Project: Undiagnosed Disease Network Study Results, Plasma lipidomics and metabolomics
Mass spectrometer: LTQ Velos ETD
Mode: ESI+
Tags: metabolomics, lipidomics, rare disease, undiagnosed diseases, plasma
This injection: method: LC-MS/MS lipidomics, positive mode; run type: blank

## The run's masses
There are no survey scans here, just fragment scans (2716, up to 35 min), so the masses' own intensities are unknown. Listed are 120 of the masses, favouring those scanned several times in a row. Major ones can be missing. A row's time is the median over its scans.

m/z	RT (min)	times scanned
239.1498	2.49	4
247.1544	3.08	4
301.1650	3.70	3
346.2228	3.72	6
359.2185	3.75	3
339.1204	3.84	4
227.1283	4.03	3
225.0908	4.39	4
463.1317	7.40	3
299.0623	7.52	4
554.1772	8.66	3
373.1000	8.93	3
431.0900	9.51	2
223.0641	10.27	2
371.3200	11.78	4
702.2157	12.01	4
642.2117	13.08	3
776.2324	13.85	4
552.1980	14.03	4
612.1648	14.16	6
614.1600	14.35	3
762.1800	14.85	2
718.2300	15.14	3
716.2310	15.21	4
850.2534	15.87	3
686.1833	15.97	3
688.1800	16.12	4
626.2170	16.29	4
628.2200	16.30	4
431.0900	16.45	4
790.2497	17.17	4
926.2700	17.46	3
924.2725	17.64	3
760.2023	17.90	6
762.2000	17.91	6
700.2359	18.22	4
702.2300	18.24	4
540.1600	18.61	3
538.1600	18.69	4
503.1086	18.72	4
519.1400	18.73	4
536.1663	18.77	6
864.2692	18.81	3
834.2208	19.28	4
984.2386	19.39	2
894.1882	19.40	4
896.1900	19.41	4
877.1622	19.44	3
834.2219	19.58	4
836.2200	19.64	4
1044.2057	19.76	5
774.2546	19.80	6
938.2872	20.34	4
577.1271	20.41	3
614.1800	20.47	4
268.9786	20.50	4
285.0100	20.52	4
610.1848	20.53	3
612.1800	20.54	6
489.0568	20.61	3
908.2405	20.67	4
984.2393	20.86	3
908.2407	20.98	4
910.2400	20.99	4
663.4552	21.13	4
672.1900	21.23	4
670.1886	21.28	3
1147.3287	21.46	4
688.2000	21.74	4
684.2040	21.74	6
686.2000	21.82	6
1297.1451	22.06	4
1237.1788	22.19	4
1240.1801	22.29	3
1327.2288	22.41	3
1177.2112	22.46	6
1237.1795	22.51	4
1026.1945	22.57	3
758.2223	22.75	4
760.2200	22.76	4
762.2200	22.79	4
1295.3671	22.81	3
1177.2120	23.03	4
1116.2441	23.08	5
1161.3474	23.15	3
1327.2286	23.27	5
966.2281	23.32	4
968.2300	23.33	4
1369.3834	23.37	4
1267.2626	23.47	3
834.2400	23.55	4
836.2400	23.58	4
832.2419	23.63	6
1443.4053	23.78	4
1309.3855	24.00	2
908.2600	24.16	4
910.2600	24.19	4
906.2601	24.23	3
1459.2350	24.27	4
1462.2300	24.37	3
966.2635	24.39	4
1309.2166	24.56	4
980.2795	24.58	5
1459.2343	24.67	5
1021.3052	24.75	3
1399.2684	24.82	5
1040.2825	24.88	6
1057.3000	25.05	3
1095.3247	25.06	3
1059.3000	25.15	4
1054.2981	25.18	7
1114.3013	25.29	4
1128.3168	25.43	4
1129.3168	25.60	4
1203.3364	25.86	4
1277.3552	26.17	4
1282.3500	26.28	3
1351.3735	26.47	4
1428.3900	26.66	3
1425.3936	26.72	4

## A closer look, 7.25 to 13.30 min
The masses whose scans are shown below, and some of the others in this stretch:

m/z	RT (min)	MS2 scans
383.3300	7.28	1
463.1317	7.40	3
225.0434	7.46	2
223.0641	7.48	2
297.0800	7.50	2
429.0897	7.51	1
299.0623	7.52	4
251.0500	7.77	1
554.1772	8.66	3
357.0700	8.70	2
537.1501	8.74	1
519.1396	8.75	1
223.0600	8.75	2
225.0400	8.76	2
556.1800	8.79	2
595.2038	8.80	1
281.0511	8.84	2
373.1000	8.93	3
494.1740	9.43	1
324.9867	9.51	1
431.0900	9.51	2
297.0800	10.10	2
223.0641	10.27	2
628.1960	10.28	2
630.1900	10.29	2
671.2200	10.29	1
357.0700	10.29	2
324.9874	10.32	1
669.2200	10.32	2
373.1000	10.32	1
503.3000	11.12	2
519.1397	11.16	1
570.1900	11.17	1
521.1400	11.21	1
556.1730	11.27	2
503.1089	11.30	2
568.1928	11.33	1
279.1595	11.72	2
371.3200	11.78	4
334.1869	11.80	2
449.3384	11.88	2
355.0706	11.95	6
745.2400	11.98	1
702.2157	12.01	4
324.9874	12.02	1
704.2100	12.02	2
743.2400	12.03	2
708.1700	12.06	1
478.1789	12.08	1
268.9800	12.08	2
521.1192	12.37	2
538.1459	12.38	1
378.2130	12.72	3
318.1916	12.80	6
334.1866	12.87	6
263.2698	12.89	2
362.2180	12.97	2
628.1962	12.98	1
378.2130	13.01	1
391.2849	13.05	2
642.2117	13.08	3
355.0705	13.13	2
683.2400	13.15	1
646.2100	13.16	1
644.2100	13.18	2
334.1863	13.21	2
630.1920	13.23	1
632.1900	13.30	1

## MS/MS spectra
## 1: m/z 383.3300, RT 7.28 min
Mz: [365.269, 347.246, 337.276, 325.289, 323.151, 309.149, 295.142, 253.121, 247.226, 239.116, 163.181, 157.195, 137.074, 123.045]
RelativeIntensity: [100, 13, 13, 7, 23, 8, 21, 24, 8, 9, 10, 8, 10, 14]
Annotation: Small ions: 157.195 C11H25+, 123.045 C7H7O2+.

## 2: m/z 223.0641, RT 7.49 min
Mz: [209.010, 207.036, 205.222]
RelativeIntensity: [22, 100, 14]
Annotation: Reads as siloxane background ion. A better scan would help confirm this. (p = 0.93)

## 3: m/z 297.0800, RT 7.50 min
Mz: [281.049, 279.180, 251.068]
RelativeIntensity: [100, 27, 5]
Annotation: Ranked ion formulas (unconfirmed): C14H17O5S+ 0.19.

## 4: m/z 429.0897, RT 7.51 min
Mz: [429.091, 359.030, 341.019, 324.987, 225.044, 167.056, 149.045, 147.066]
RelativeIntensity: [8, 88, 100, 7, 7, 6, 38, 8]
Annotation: Reads as siloxane background ion. (p = 0.95)

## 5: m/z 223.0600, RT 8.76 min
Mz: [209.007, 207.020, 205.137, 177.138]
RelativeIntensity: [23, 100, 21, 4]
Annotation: Reads as siloxane background ion. A better scan would help confirm this. (p = 0.93)

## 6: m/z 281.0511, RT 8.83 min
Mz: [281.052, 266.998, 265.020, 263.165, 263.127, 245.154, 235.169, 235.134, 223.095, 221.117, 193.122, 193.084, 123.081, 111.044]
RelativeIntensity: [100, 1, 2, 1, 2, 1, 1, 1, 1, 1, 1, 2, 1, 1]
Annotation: No annotation.

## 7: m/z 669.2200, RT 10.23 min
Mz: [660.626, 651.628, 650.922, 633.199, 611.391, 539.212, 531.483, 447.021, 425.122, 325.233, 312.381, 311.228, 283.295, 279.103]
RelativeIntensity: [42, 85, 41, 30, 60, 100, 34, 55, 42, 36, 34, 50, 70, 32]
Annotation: Neutral losses: 2 H2O to 633.199.

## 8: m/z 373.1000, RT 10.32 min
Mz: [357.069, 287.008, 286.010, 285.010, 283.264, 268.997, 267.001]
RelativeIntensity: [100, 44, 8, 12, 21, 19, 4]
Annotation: Ranked ion formulas (unconfirmed): C13H17N4O9+ 0.08.

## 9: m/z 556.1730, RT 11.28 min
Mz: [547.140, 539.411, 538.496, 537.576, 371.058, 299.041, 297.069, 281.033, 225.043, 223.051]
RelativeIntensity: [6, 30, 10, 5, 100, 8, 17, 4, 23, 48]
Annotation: Reads as siloxane background ion. A better scan would help confirm this. (p = 0.93)

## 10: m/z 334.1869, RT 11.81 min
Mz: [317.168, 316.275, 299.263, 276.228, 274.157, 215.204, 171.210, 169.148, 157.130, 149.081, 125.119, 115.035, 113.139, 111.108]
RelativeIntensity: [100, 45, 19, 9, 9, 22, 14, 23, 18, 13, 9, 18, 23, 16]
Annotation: Small ions: 171.210 C12H27+, 149.081 C6H13O4+.

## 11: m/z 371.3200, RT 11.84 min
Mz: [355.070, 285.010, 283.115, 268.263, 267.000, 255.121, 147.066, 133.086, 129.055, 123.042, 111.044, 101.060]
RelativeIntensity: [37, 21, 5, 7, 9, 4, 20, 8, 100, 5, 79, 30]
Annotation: Reads as siloxane background ion. A better scan would help confirm this. (p = 0.87)

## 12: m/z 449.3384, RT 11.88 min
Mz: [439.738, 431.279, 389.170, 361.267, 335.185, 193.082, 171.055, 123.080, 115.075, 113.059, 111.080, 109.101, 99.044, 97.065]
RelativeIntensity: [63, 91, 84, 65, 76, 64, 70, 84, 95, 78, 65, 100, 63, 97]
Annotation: Ion formula probably C26H45N2O4+.

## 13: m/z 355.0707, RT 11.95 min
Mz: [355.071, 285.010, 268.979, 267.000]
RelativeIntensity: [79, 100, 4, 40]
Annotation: Reads as siloxane background ion. (p = 0.95)

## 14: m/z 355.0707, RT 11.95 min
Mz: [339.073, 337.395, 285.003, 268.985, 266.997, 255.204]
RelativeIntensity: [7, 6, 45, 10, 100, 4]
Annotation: Reads as siloxane background ion. A better scan would help confirm this. (p = 0.93)

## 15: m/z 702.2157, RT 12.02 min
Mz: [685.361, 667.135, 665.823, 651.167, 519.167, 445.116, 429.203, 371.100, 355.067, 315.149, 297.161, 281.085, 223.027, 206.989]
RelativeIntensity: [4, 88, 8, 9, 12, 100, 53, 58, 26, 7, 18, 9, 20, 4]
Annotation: Reads as siloxane background ion. A better scan would help confirm this. (p = 0.93)

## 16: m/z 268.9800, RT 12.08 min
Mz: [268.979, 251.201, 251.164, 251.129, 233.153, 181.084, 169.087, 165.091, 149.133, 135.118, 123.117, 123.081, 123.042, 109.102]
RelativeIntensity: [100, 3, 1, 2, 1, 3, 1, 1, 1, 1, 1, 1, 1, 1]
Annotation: Unassigned.

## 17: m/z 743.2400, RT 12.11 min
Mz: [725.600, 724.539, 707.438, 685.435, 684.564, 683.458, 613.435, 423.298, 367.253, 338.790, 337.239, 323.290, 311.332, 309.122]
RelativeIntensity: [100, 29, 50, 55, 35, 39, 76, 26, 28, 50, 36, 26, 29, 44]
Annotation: Ion formula probably C33H43O19+. Some main peaks are unassigned, so the spectrum may be mixed.

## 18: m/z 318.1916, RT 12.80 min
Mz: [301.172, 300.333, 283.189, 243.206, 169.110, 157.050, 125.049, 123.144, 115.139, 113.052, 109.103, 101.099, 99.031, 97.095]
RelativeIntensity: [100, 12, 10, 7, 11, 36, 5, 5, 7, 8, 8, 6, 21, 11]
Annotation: Ion formula C15H28NO6+; adduct and structure open. A better scan would help confirm this. Some main peaks are unassigned, so the spectrum may be mixed.

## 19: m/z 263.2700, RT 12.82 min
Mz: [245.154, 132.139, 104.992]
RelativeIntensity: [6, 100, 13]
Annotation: Ion formula probably C14H35N2O2+. (p = 0.74).
Annotated peaks: 132.139 C7H18NO+

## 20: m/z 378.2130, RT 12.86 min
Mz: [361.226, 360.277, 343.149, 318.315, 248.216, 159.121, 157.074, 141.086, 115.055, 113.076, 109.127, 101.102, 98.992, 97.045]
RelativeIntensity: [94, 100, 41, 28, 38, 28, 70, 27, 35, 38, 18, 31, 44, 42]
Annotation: Ion formula C17H32NO8+; adduct and structure open. A better scan would help confirm this. Some main peaks are unassigned, so the spectrum may be mixed.

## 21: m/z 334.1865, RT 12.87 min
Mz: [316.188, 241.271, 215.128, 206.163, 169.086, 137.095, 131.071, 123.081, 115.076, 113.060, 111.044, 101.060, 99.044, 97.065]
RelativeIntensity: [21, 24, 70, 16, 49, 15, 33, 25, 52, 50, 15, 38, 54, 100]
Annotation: Ion formula probably C15H28NO7+. The call may need more than this one scan. (p = 0.78).
Annotated peaks: 97.065 C6H9O+ | 99.044 C5H7O2+ | 101.060 C5H9O2+ | 111.044 C6H7O2+ | 113.060 C6H9O2+ | 115.076 C6H11O2+ | 123.081 C8H11O+ | 131.071 C6H11O3+ | 137.095 C9H13O+ | 169.086 C9H13O3+ | 215.128 C11H19O4+

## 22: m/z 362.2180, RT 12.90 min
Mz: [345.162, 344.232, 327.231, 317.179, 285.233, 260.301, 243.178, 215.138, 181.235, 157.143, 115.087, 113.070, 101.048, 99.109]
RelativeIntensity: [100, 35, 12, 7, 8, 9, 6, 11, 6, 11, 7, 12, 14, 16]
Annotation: Ion formula C17H32NO7+; adduct and structure open. A better scan would help confirm this. Some main peaks are unassigned, so the spectrum may be mixed.

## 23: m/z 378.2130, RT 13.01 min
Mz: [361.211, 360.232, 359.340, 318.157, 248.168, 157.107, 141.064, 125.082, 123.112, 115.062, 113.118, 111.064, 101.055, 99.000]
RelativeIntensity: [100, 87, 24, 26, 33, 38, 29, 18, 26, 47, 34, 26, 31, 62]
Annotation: Ion formula C17H32NO8+; adduct and structure open. A better scan would help confirm this.

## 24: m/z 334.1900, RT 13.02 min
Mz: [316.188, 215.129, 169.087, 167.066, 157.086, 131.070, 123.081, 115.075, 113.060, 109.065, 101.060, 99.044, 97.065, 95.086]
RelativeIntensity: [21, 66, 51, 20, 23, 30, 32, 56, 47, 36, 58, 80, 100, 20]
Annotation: Small ions: 169.087 C9H13O3+, 157.086 C8H13O3+, 131.070 C6H11O3+, 123.081 C8H11O+, 115.075 C6H11O2+, 113.060 C6H9O2+, 109.065 C7H9O+, 101.060 C5H9O2+, 99.044 C5H7O2+, 97.065 C6H9O+, 95.086 C7H11+.

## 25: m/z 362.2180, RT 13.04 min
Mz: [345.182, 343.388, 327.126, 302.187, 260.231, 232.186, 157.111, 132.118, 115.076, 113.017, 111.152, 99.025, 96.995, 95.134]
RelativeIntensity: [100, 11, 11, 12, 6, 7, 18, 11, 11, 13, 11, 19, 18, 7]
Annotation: Ion formula C17H32NO7+; adduct and structure open. A better scan would help confirm this. Some main peaks are unassigned, so the spectrum may be mixed.

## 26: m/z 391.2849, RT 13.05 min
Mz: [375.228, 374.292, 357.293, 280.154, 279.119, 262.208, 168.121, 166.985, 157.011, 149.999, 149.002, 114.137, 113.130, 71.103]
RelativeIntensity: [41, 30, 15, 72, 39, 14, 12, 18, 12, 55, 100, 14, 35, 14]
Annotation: Ion formula probably C24H39O4+. A better scan would help confirm this. Some main peaks are unassigned, so the spectrum may be mixed.

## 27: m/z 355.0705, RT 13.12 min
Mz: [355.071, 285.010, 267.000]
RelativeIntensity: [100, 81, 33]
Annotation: Reads as siloxane background ion. (p = 0.95)

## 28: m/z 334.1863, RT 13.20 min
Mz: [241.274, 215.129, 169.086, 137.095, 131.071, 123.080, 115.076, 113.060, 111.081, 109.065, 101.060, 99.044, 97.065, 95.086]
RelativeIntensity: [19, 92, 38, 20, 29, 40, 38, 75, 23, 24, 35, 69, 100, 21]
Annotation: Ion C15H28NO7+, likely [M+NH4]+ of C15H24O7; structure open. A better scan would help confirm this. (p = 0.74).
Annotated peaks: 95.086 C7H11+ | 97.065 C6H9O+ | 99.044 C5H7O2+ | 101.060 C5H9O2+ | 109.065 C7H9O+ | 111.081 C7H11O+ | 113.060 C6H9O2+ | 115.076 C6H11O2+ | 123.080 C8H11O+ | 131.071 C6H11O3+ | 137.095 C9H13O+ | 169.086 C9H13O3+ | 215.129 C11H19O4+

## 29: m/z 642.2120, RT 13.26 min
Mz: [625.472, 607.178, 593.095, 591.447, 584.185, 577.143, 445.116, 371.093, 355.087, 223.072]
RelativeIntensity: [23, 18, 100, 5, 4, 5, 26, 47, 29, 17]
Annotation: Reads as siloxane background ion. A better scan would help confirm this. (p = 0.93)

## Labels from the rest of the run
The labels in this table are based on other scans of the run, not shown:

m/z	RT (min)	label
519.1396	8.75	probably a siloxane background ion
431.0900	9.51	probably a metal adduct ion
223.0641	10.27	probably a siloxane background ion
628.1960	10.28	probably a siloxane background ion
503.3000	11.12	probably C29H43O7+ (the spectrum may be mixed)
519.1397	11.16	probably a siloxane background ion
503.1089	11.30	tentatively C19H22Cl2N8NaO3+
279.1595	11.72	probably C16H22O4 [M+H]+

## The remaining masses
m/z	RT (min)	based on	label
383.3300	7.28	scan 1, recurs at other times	unknown (perhaps background, or a peak's tail)
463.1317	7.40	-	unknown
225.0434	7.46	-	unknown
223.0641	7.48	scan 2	probably a siloxane background ion
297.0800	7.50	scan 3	unknown
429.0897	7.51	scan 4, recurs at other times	probably a siloxane background ion (perhaps background, or a peak's tail)
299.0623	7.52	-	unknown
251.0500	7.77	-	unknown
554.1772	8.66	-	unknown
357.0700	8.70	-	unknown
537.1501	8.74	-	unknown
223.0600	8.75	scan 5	probably a siloxane background ion
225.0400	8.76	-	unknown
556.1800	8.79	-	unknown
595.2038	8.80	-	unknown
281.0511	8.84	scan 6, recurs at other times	unknown (perhaps background, or a peak's tail)
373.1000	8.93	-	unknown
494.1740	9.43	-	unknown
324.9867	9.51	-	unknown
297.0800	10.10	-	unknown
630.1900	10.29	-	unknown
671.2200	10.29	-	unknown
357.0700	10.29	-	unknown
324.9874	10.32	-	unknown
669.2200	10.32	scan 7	unknown
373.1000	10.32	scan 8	unknown
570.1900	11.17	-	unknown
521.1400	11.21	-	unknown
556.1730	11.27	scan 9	probably a siloxane background ion
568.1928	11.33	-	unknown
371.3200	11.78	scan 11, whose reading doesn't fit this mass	unknown
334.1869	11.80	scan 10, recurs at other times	unknown (perhaps background, or a peak's tail)
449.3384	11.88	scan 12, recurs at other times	tentatively C26H45N2O4+ (perhaps background, or a peak's tail)
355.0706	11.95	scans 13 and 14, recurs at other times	probably a siloxane background ion (perhaps background, or a peak's tail)
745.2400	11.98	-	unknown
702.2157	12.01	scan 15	probably a siloxane background ion
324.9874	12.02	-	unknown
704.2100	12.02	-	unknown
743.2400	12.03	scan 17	tentatively C33H43O19+ (the spectrum may be mixed)
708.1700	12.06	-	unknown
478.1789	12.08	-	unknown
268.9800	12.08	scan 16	unknown
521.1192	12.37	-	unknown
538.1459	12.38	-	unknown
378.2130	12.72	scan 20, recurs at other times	probably C17H32NO8+ (the spectrum may be mixed) (perhaps background, or a peak's tail)
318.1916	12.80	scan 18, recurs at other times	probably C15H28NO6+ (the spectrum may be mixed) (perhaps background, or a peak's tail)
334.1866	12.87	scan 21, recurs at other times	tentatively C15H28NO7+ (perhaps background, or a peak's tail)
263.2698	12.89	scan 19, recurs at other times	tentatively C14H35N2O2+ (perhaps background, or a peak's tail)
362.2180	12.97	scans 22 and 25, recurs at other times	probably C17H32NO7+ (the spectrum may be mixed) (perhaps background, or a peak's tail)
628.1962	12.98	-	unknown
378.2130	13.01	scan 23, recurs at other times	probably C17H32NO8+ (perhaps background, or a peak's tail)
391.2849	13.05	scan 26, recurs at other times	tentatively C24H39O4+ (the spectrum may be mixed) (perhaps background, or a peak's tail)
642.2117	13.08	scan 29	probably a siloxane background ion
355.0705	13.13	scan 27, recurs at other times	probably a siloxane background ion (perhaps background, or a peak's tail)
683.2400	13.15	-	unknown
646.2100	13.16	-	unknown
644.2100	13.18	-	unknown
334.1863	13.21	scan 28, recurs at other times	probably C15H24O7 [M+NH4]+ (perhaps background, or a peak's tail)
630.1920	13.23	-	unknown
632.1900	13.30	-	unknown